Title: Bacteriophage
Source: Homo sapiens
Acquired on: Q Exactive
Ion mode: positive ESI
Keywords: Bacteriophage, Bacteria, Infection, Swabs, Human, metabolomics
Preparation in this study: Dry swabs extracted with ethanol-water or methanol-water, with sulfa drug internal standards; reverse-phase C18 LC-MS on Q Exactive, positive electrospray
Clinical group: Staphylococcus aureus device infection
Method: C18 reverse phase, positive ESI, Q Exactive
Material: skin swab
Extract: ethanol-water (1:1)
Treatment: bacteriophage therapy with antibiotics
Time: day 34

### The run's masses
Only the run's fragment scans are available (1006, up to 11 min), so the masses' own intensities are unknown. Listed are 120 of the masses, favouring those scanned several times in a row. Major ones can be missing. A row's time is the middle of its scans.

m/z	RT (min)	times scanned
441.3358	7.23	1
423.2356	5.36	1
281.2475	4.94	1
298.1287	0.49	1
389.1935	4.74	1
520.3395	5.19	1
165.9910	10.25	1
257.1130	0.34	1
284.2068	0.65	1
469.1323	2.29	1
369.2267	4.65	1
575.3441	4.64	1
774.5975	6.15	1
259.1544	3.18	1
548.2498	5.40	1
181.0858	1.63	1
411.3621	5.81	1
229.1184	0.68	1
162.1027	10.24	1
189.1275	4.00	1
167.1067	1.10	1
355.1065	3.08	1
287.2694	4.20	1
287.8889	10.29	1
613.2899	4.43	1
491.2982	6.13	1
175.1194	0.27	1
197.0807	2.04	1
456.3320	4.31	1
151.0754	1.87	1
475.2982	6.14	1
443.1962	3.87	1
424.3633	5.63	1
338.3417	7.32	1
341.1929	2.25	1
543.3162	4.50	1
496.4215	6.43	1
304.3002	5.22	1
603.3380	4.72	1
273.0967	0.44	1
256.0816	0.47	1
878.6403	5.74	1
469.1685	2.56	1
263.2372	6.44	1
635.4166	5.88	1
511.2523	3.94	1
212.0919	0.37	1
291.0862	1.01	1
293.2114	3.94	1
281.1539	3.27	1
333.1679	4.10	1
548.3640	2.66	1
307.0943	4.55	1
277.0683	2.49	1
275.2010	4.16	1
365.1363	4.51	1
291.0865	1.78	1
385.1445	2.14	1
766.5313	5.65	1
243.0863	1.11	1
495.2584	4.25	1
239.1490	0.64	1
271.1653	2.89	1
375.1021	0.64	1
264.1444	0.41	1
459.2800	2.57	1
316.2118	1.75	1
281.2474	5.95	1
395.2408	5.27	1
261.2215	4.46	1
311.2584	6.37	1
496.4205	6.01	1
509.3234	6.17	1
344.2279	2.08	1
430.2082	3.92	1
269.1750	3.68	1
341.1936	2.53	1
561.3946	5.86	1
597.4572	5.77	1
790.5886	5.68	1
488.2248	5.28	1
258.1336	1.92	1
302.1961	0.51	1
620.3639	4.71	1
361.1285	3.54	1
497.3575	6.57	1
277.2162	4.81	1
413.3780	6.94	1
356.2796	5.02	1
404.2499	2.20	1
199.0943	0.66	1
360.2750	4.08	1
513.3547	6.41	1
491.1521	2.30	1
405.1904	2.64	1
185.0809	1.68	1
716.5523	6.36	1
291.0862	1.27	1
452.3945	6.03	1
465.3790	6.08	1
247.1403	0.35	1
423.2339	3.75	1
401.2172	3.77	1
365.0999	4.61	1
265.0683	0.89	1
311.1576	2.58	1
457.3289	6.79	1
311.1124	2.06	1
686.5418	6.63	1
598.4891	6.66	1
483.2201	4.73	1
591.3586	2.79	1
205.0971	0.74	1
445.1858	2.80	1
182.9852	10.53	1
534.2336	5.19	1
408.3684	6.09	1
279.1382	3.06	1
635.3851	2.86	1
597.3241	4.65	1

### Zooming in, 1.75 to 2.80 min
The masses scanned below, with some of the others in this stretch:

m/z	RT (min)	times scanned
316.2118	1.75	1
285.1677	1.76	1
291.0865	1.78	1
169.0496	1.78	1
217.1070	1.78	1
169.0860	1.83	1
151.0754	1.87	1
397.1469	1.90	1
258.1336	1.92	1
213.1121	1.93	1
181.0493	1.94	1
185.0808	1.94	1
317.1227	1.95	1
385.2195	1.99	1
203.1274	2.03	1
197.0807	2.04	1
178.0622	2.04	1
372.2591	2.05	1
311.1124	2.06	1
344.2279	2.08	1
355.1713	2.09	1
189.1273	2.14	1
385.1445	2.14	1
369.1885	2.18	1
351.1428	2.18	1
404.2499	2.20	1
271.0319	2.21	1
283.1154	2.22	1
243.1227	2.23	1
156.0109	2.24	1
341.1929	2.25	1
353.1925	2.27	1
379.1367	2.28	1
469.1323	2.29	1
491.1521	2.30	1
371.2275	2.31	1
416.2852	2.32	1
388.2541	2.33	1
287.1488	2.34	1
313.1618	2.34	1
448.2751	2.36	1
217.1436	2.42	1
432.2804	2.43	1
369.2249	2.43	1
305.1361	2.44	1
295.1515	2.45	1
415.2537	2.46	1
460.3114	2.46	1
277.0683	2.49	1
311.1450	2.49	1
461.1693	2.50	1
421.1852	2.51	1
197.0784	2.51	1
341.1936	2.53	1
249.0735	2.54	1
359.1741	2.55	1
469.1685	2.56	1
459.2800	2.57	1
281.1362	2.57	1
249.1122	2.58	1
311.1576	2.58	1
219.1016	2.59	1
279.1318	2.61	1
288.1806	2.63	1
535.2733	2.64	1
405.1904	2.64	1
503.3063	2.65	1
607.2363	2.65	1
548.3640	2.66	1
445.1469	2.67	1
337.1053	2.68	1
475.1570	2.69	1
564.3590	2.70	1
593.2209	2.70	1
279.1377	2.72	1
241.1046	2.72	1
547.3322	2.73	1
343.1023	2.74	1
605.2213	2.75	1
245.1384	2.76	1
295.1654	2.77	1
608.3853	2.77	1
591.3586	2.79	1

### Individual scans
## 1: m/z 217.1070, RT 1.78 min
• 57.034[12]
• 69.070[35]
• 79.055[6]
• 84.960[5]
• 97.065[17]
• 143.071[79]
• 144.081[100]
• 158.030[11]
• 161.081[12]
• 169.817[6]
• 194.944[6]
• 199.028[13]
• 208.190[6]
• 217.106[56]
Tentative composition C10H17O5+. Another ion of the same compound would help confirm this. (p = 0.90).
Annotated peaks: 217.106 precursor | 161.081 C7H13O4+ (loss of C3H4O) | 143.071 C7H11O3+ (loss of C3H6O2) | 97.065 C6H9O+ (loss of C4H8O4) | 79.055 C6H7+ (loss of C4H10O5) | 69.070 C5H9+ (loss of C5H8O5) | 57.034 C3H5O+ (loss of C7H12O4)

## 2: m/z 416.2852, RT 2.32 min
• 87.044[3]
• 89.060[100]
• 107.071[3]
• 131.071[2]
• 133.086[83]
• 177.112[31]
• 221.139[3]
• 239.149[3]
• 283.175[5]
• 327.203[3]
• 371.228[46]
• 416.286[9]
Likely formula C18H38O9 ([M+NH4]+, ion C18H42NO9+). (p = 0.84). Likely class: Organooxygen compounds.
Annotated peaks: 416.286 precursor | 371.228 C16H35O9+ (loss of C2H7N) | 283.175 C12H27O7+ (loss of C6H15NO2) | 177.112 C8H17O4+ | 133.086 C6H13O3+ | 89.060 C4H9O2+
Chance of each structure for C18H38O9 [M+NH4]+: 3,6,9,12,15,18,21,24-octaoxahexacosan-1-ol, CCOCCOCCOCCOCCOCCOCCOCCOCCO: 0.41 | none of these: 0.59

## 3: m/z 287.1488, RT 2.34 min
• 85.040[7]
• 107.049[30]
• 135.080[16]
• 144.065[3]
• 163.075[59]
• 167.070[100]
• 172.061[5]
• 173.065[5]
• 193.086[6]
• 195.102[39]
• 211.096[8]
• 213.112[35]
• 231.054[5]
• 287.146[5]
Tentatively COc1cc(CCCO)cc(OC)c1OC(CO)CO (C14H22O6, [M+H]+). (p = 0.67). Likely class: Benzene and substituted derivatives.
Annotated peaks: 213.112 C11H17O4+ (loss of C3H6O2) | 211.096 C11H15O4+ (loss of C3H8O2) | 195.102 C11H15O3+ (loss of C3H8O3) | 193.086 C11H13O3+ | 167.070 C9H11O3+ (loss of C5H12O3) | 135.080 C9H11O+ (loss of C5H12O5) | 107.049 C7H7O+ (loss of C7H16O5)
Chance of each structure for C14H22O6 [M+H]+: COc1cc(CCCO)cc(OC)c1OC(CO)CO: 0.67 | none of these: 0.33

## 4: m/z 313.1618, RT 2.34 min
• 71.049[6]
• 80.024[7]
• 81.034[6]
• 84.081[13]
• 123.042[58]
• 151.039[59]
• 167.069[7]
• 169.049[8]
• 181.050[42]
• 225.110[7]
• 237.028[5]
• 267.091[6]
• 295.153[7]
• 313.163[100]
By mass alone: 84.081 C5H10N+, 81.034 C5H5O+, 71.049 C4H7O+.

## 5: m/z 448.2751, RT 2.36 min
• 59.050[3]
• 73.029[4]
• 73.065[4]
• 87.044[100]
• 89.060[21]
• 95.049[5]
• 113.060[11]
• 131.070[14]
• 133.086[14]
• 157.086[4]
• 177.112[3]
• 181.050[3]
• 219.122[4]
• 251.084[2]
Tentative composition C18H42NO11+. (p = 0.66).
Annotated peaks: 157.086 C8H13O3+ | 133.086 C6H13O3+ | 131.070 C6H11O3+ | 113.060 C6H9O2+ | 95.049 C6H7O+ | 89.060 C4H9O2+ | 87.044 C4H7O2+ | 73.029 C3H5O2+

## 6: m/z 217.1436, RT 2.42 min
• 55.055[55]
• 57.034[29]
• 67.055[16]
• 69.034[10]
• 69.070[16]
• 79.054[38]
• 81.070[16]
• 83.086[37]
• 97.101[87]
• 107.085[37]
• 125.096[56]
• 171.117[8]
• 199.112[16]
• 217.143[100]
Tentatively the lipid MG 8:0;O (C11H22O5, [M+H-H2O]+). (p = 0.77).
Annotated peaks: 217.143 precursor | 125.096 C8H13O+ (loss of C3H8O3) | 107.085 C8H11+ | 97.101 C7H13+ (loss of C4H8O4) | 83.086 C6H11+ (loss of C5H10O4) | 81.070 C6H9+ (loss of C5H12O4) | 79.054 C6H7+ | 69.070 C5H9+ (loss of C6H12O4) | 69.034 C4H5O+ (loss of C7H16O3) | 67.055 C5H7+ (loss of C6H14O4) | 57.034 C3H5O+ (loss of C8H16O3) | 55.055 C4H7+ (loss of C7H14O4)

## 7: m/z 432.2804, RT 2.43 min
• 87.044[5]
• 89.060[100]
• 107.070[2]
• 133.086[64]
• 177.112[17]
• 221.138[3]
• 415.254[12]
Likely Nonaethylene glycol, OCCOCCOCCOCCOCCOCCOCCOCCOCCO (C18H38O10, [M+NH4]+). (p = 0.88). Likely class: Organooxygen compounds.
Annotated peaks: 415.254 C18H39O10+ (loss of NH3) | 177.112 C8H17O4+ | 133.086 C6H13O3+ | 89.060 C4H9O2+ | 87.044 C4H7O2+
Chance of each structure for C18H38O10 [M+NH4]+: Nonaethylene glycol, OCCOCCOCCOCCOCCOCCOCCOCCOCCO: 0.88 | none of these: 0.12

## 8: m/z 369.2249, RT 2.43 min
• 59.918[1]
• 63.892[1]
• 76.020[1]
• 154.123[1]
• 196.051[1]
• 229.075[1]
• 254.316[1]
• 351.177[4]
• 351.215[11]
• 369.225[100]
Likely formula C18H34O6 ([M+Na]+, ion C18H34NaO6+). (p = 0.79).
Annotated peaks: 369.225 precursor | 351.215 C18H32NaO5+ (loss of H2O)

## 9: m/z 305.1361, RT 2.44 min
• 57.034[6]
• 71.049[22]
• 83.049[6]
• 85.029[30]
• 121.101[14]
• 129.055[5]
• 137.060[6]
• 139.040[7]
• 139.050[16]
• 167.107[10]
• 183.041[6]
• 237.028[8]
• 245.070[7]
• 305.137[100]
Likely formula C15H22O5 ([M+Na]+, ion C15H22NaO5+). (p = 0.83).
Annotated peaks: 305.137 precursor | 167.107 C10H15O2+ (loss of C5H7NaO3) | 139.040 C7H7O3+ (loss of C8H15NaO2) | 137.060 C8H9O2+ (loss of C7H13NaO3) | 129.055 C6H9O3+ (loss of C9H13NaO2) | 121.101 C9H13+ (loss of C6H9NaO5) | 85.029 C4H5O2+ | 83.049 C5H7O+ | 71.049 C4H7O+ | 57.034 C3H5O+

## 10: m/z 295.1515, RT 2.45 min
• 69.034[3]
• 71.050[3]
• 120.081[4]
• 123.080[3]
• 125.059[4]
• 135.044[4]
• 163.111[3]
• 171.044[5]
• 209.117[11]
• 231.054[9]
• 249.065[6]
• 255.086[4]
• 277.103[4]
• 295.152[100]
By mass alone: 125.059 C7H9O2+, 123.080 C8H11O+, 120.081 C8H10N+, 71.050 C4H7O+, 69.034 C4H5O+.

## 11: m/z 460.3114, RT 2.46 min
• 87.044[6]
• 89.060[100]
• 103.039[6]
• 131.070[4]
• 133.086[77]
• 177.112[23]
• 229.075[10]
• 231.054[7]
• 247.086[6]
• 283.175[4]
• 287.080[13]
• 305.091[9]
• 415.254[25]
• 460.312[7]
Tentatively PEG-10EO, CCOCCOCCOCCOCCOCCOCCOCCOCCOCCO (C20H42O10, [M+NH4]+). (p = 0.53). Likely class: Organooxygen compounds.
Annotated peaks: 460.312 precursor | 415.254 C18H39O10+ (loss of C2H7N) | 177.112 C8H17O4+ | 133.086 C6H13O3+ | 103.039 C4H7O3+ | 89.060 C4H9O2+ | 87.044 C4H7O2+
Chance of each structure for C20H42O10 [M+NH4]+: PEG-10EO, CCOCCOCCOCCOCCOCCOCCOCCOCCOCCO: 0.53 | none of these: 0.47

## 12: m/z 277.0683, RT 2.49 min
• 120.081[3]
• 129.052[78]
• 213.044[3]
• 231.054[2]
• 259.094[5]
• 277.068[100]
Tentatively 2-[2-(2-hydroxyethoxy)ethoxycarbonyl]benzoic acid, O=C(O)c1ccccc1C(=O)OCCOCCO (C12H14O6, [M+Na]+). (p = 0.54). Likely class: Benzene and substituted derivatives.
Annotated peaks: 277.068 precursor | 129.052 C4H10NaO3+ (loss of C8H4O3)
Chance of each structure for C12H14O6 [M+Na]+: 2-[2-(2-hydroxyethoxy)ethoxycarbonyl]benzoic acid, O=C(O)c1ccccc1C(=O)OCCOCCO: 0.54 | none of these: 0.46

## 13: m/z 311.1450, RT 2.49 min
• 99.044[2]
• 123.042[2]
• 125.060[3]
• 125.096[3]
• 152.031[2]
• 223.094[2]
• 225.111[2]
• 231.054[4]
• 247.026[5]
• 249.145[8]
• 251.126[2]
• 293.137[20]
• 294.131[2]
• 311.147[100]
By mass alone: 125.096 C8H13O+, 125.060 C7H9O2+, 99.044 C5H7O2+.

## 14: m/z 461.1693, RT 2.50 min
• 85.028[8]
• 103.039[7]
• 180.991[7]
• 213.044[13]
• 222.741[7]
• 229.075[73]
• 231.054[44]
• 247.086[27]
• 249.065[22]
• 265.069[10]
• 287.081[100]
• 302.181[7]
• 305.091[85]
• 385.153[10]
By mass alone: 103.039 C4H7O3+, 85.028 C4H5O2+.

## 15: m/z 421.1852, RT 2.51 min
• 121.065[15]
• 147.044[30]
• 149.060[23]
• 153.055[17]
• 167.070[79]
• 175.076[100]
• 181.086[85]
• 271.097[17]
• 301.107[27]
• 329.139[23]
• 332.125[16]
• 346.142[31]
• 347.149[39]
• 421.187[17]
Likely formula C22H28O8 ([M+H]+, ion C22H29O8+). (p = 0.84).
Annotated peaks: 421.187 precursor | 347.149 C19H23O6+ (loss of C3H6O2) | 346.142 C19H22O6+• | 332.125 C18H20O6+• | 329.139 C19H21O5+ (loss of C3H8O3) | 301.107 C17H17O5+ (loss of C5H12O3) | 271.097 C16H15O4+ (loss of C6H14O4) | 181.086 C10H13O3+ | 175.076 C11H11O2+ | 167.070 C9H11O3+ | 153.055 C8H9O3+ | 149.060 C9H9O2+ | 147.044 C9H7O2+ | 121.065 C8H9O+

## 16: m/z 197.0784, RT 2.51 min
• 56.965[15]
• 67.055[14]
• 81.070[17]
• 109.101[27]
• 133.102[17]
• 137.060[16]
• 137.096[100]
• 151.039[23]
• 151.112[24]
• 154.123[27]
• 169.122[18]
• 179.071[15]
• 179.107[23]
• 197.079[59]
Tentative composition C8H14NaO4+. Much of the strong signal is not assigned to this ion.

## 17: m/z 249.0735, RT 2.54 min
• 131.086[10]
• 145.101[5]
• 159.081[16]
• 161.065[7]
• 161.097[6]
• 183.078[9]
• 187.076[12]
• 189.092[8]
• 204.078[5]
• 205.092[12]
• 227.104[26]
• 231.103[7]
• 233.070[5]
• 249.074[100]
Tentative composition C11H14NaO5+. Another ion of the same compound would help confirm this.

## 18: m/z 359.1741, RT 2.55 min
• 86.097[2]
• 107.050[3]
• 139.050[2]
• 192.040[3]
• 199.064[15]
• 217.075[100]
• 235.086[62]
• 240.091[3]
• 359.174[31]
Likely metal adduct ion. (p = 0.77)

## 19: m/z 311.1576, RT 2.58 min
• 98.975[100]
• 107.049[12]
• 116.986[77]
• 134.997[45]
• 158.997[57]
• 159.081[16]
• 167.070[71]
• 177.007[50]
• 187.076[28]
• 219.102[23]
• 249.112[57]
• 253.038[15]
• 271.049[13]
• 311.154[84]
By mass alone: 107.049 C7H7O+.

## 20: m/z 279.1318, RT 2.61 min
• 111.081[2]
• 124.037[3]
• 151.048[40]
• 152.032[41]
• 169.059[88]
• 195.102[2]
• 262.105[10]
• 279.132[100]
Likely formula C12H20N2O4 ([M+Na]+, ion C12H20N2NaO4+). (p = 0.85). Likely class: Carboxylic acids and derivatives.
Annotated peaks: 279.132 precursor | 262.105 C12H17NNaO4+ (loss of NH3) | 169.059 C5H10N2NaO3+ (loss of C7H10O) | 152.032 C5H7NNaO3+ (loss of C7H13NO) | 151.048 C5H8N2NaO2+ (loss of C7H12O2)

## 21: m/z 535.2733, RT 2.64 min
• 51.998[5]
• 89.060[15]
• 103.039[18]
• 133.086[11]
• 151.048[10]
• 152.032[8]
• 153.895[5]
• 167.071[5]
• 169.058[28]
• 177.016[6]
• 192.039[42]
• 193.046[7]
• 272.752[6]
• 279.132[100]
Comes out with scan 20, and together they fit one molecule, C12H20N2O4, as [M+Na]+ there and [2M+Na]+ here. Going by this scan only: By mass alone: 133.086 C6H13O3+, 103.039 C4H7O3+, 89.060 C4H9O2+.

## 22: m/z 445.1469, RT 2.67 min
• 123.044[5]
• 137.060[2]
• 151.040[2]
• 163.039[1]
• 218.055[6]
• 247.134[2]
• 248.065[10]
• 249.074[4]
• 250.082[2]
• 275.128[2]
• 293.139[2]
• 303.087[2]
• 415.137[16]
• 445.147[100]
Tentatively COc1cc(C(O)C(CO)Oc2c(OC)cc(C(=O)CCO)cc2OC)ccc1O (C21H26O9, [M+Na]+). (p = 0.53).
Annotated peaks: 445.147 precursor | 415.137 C20H24NaO8+ (loss of CH2O) | 303.087 C16H15O6+ (loss of C5H11NaO3) | 293.139 C16H21O5+ (loss of C5H5NaO4) | 275.128 C16H19O4+ (loss of C5H7NaO5) | 249.074 C11H14NaO5+ (loss of C10H12O4) | 248.065 C11H13NaO5+• | 218.055 C10H11NaO4+• | 163.039 C9H7O3+ | 151.040 C8H7O3+ | 137.060 C8H9O2+ | 123.044 C7H7O2+
Chance of each structure for C21H26O9 [M+Na]+: COc1cc(C(O)C(CO)Oc2c(OC)cc(C(=O)CCO)cc2OC)ccc1O: 0.53 | none of these: 0.47

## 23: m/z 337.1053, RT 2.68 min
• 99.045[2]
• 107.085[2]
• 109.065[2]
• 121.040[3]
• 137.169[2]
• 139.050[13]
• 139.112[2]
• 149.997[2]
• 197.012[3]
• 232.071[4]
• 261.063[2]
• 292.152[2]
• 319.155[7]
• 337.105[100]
By mass alone: 139.112 C9H15O+, 139.050 C6H7N2O2+, 109.065 C7H9O+, 107.085 C8H11+, 99.045 C5H7O2+.

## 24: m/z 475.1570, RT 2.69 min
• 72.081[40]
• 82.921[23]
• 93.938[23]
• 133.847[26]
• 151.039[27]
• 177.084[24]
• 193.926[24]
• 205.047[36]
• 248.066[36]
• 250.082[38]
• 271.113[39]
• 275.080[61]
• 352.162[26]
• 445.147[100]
Losses from the precursor: CH2O to 445.147. By mass alone: 72.081 C4H10N+.

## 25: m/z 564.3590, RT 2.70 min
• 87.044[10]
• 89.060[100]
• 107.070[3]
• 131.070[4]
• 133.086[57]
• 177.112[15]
C24H50O13, seen as [M+NH4]+. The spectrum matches dodecaethylene glycol, OCCOCCOCCOCCOCCOCCOCCOCCOCCOCCOCCOCCO (MSI level 2).
Annotated peaks: 177.112 C8H17O4+ | 133.086 C6H13O3+ | 131.070 C6H11O3+ | 89.060 C4H9O2+ | 87.044 C4H7O2+

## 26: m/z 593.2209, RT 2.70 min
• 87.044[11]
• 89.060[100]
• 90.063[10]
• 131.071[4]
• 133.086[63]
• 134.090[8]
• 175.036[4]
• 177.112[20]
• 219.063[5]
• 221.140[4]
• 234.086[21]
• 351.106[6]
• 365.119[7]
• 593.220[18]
Likely formula C27H38O13 ([M+Na]+, ion C27H38NaO13+). (p = 0.87). Likely class: Lignan glycosides. This scan alone may not settle the call.
Annotated peaks: 593.220 precursor | 351.106 C15H20NaO8+ | 234.086 C11H15NaO4+• | 219.063 C10H12NaO4+ | 177.112 C8H17O4+ | 133.086 C6H13O3+ | 131.071 C6H11O3+ | 89.060 C4H9O2+ | 87.044 C4H7O2+
Chance of each structure for C27H38O13 [M+Na]+: COc1cc(C(O)C(CO)Oc2c(OC)cc(CCCO)cc2OC)ccc1OC1OC(CO)C(O)C(O)C1O: 0.18 | none of these: 0.82

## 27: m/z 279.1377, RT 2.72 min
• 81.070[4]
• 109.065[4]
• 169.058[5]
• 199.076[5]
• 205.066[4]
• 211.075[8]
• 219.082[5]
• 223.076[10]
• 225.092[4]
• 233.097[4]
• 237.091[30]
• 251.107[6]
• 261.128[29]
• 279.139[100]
Likely formula C19H18O2 ([M+H]+, ion C19H19O2+). (p = 0.83).
Annotated peaks: 279.139 precursor | 261.128 C19H17O+ (loss of H2O) | 251.107 C17H15O2+ (loss of C2H4) | 237.091 C16H13O2+ (loss of C3H6) | 223.076 C15H11O2+ (loss of C4H8) | 211.075 C14H11O2+ (loss of C5H8) | 205.066 C15H9O+ (loss of C4H10O) | 199.076 C13H11O2+ (loss of C6H8) | 109.065 C7H9O+ (loss of C12H10O) | 81.070 C6H9+ (loss of C13H10O2)
Chance of each structure for C19H18O2 [M+H]+: Oc1ccc2cc1-c1cc(ccc1O)CCC=CC=CC2: 0.24 | none of these: 0.76

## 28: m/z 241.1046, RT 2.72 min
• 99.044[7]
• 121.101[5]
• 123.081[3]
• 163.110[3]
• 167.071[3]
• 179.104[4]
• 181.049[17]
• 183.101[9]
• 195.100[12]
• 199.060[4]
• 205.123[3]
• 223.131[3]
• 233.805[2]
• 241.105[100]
Likely formula C10H18O5 ([M+Na]+, ion C10H18NaO5+).

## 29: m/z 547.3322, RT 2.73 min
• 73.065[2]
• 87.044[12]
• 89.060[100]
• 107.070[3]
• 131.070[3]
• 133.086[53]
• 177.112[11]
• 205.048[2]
Appears at about the same time as scan 25, and the two masses fit one molecule, C24H50O13, as [M+NH4]+ there and [M+H]+ here. Tentatively dodecaethylene glycol, OCCOCCOCCOCCOCCOCCOCCOCCOCCOCCOCCOCCO (C24H50O13, [M+H]+). (p = 0.61). Likely class: Organooxygen compounds.
Annotated peaks: 177.112 C8H17O4+ | 133.086 C6H13O3+ | 89.060 C4H9O2+ | 87.044 C4H7O2+
Chance of each structure for C24H50O13 [M+H]+: dodecaethylene glycol, OCCOCCOCCOCCOCCOCCOCCOCCOCCOCCOCCOCCO: 0.61 | none of these: 0.39

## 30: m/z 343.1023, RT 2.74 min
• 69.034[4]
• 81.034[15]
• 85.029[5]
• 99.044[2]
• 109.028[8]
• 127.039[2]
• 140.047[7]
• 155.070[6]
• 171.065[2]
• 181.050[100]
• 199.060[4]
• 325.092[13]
Tentatively COc1cc(C(=O)OCC2OC(O)C(O)C(O)C2O)cc(OC)c1O or a related isomer (C15H20O10, [M+H-H2O]+). (p = 0.59). Likely class: Tannins.
Annotated peaks: 325.092 C15H17O8+ (loss of H2O) | 199.060 C9H11O5+ (loss of C6H8O4) | 181.050 C9H9O4+ (loss of C6H10O5) | 155.070 C8H11O3+ (loss of C7H8O6) | 109.028 C6H5O2+ | 85.029 C4H5O2+ | 81.034 C5H5O+ | 69.034 C4H5O+

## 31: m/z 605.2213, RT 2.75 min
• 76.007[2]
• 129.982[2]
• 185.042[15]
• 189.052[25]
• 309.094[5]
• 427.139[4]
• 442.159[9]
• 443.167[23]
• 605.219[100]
Tentatively Tortoside B (Manglieside E), COc1cc(C2OCC(Cc3cc(OC)c(OC4OC(CO)C(O)C(O)C4O)c(OC)c3)C2CO)cc(OC)c1O or a related isomer (C28H38O13, [M+Na]+). (p = 0.51).
Annotated peaks: 605.219 precursor | 443.167 C22H28NaO8+ (loss of C6H10O5) | 442.159 C22H27NaO8+• | 309.094 C13H18NaO7+ | 189.052 C9H10NaO3+ | 185.042 C6H10NaO5+
Chance of each structure for C28H38O13 [M+Na]+: Tortoside B (Manglieside E), COc1cc(C2OCC(Cc3cc(OC)c(OC4OC(CO)C(O)C(O)C4O)c(OC)c3)C2CO)cc(OC)c1O: 0.19 | 5,5'-Dimethoxylariciresinol 4-O-glucoside, COc1cc(CC2COC(c3cc(OC)c(OC4OC(CO)C(O)C(O)C4O)c(OC)c3)C2CO)cc(OC)c1O: 0.15 | COc1cc(C2CC(CO)C(Cc3cc(OC)c(OC4OC(CO)C(O)C(O)C4O)c(OC)c3)O2)cc(OC)c1O: 0.07 | none of these: 0.59

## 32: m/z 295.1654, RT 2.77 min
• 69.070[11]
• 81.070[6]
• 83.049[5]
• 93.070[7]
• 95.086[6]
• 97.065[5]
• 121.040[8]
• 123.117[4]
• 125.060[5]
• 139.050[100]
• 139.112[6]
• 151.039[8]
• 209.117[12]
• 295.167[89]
Tentative formulas, best first: C15H23N2O4+, score 0.77. The first would be C15H22N2O4 as [M+H]+. Under C15H23N2O4+: peaks explained: 209.117 C12H17O3+, 151.039 C8H7O3+, 139.112 C9H15O+, 139.050 C6H7N2O2+, 125.060 C7H9O2+, 123.117 C9H15+, 121.040 C6H5N2O+, 97.065 C6H9O+, 95.086 C7H11+, 93.070 C7H9+, 83.049 C5H7O+, 81.070 C6H9+, 69.070 C5H9+.

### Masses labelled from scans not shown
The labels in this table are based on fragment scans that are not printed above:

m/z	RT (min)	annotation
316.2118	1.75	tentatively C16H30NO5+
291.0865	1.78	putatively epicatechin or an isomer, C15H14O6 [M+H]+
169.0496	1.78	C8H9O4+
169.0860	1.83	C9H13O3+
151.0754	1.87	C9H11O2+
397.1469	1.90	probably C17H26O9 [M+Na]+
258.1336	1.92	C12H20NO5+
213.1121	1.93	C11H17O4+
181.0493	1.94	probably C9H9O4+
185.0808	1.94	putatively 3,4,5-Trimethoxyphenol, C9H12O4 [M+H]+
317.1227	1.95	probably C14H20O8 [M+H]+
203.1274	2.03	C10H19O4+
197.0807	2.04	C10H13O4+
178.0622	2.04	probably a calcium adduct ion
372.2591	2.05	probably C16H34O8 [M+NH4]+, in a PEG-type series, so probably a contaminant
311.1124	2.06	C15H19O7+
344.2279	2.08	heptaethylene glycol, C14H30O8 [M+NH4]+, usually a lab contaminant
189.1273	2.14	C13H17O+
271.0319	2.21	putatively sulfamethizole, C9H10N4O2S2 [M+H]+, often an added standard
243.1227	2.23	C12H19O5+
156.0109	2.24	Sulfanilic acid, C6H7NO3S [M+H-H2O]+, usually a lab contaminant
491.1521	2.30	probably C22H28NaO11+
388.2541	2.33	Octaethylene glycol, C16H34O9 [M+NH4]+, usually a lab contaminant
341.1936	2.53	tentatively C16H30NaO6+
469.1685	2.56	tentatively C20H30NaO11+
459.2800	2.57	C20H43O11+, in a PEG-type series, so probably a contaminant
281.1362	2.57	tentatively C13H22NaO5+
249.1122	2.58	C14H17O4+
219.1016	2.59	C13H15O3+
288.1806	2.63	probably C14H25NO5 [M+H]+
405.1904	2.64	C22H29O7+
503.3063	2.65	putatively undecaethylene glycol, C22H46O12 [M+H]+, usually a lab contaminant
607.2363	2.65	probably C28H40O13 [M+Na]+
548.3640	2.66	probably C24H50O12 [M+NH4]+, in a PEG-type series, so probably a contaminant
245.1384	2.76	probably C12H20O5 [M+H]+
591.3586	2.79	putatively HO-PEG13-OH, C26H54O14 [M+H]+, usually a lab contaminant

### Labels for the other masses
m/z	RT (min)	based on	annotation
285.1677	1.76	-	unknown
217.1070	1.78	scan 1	tentatively C10H17O5+
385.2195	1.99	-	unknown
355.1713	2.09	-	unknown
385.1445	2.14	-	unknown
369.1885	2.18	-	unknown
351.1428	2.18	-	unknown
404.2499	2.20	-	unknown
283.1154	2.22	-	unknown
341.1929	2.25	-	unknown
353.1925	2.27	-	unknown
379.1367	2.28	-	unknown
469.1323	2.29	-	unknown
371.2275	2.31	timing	probably [M+H]+ of the molecule that gives 388.2541 (Octaethylene glycol), usually a lab contaminant
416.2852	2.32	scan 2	probably C18H38O9 [M+NH4]+, in a PEG-type series, so probably a contaminant
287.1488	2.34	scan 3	tentatively COc1cc(CCCO)cc(OC)c1OC(CO)CO, C14H22O6 [M+H]+
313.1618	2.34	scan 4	unknown
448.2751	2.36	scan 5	tentatively C18H42NO11+
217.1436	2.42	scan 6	tentatively MG 8:0;O, C11H22O5 [M+H-H2O]+
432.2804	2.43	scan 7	likely Nonaethylene glycol, C18H38O10 [M+NH4]+, usually a lab contaminant
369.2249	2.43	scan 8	probably C18H34O6 [M+Na]+
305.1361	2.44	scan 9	probably C15H22O5 [M+Na]+
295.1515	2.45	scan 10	unknown
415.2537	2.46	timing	probably [M+H]+ of the molecule that gives 432.2804 (likely Nonaethylene glycol), usually a lab contaminant
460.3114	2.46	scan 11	tentatively PEG-10EO, C20H42O10 [M+NH4]+, usually a lab contaminant
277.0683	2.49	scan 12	tentatively 2-[2-(2-hydroxyethoxy)ethoxycarbonyl]benzoic acid, C12H14O6 [M+Na]+, usually a lab contaminant
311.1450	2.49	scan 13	unknown
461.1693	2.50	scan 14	unknown
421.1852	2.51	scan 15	probably C22H28O8 [M+H]+
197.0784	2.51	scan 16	tentatively C8H14NaO4+ (the spectrum may be mixed)
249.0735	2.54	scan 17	tentatively C11H14NaO5+
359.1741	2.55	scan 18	probably a metal adduct ion
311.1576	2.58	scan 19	unknown
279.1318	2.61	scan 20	probably C12H20N2O4 [M+Na]+
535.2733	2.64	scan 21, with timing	probably [2M+Na]+ of the molecule that gives 279.1318 (C12H20N2O4)
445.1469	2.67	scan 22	tentatively COc1cc(C(O)C(CO)Oc2c(OC)cc(C(=O)CCO)cc2OC)ccc1O, C21H26O9 [M+Na]+
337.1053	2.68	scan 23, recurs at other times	unknown (perhaps background, or a peak's tail)
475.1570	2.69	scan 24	unknown
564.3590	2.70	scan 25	putatively dodecaethylene glycol, C24H50O13 [M+NH4]+, usually a lab contaminant
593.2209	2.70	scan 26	probably C27H38O13 [M+Na]+
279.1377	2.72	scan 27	probably C19H18O2 [M+H]+
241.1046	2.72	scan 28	probably C10H18O5 [M+Na]+
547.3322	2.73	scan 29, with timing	probably [M+H]+ of the molecule that gives 564.3590 (putatively dodecaethylene glycol), usually a lab contaminant
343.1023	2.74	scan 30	tentatively COc1cc(C(=O)OCC2OC(O)C(O)C(O)C2O)cc(OC)c1O or an isomer, C15H20O10 [M+H-H2O]+
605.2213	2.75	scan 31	tentatively Tortoside B (Manglieside E) or an isomer, C28H38O13 [M+Na]+
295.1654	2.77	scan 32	unknown
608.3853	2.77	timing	probably [M+NH4]+ of the molecule that gives 591.3586 (putatively HO-PEG13-OH), usually a lab contaminant

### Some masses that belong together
- At 2.33 min, 2 masses probably come from one molecule, Octaethylene glycol (C16H34O9), usually a lab contaminant: 388.2541 [M+NH4]+ and 371.2275 [M+H]+.
- At 2.43 min, 2 masses probably come from one molecule, likely Nonaethylene glycol (C18H38O10), usually a lab contaminant: 432.2804 [M+NH4]+ and 415.2537 [M+H]+.
- At 2.61 min, 2 masses probably come from one molecule, C12H20N2O4: 279.1318 [M+Na]+ and 535.2733 [2M+Na]+.
- At 2.70 min, 2 masses probably come from one molecule, putatively dodecaethylene glycol (C24H50O13), usually a lab contaminant: 564.3590 [M+NH4]+ and 547.3322 [M+H]+.
- At 2.79 min, 2 masses probably come from one molecule, putatively HO-PEG13-OH (C26H54O14), usually a lab contaminant: 591.3586 [M+H]+ and 608.3853 [M+NH4]+.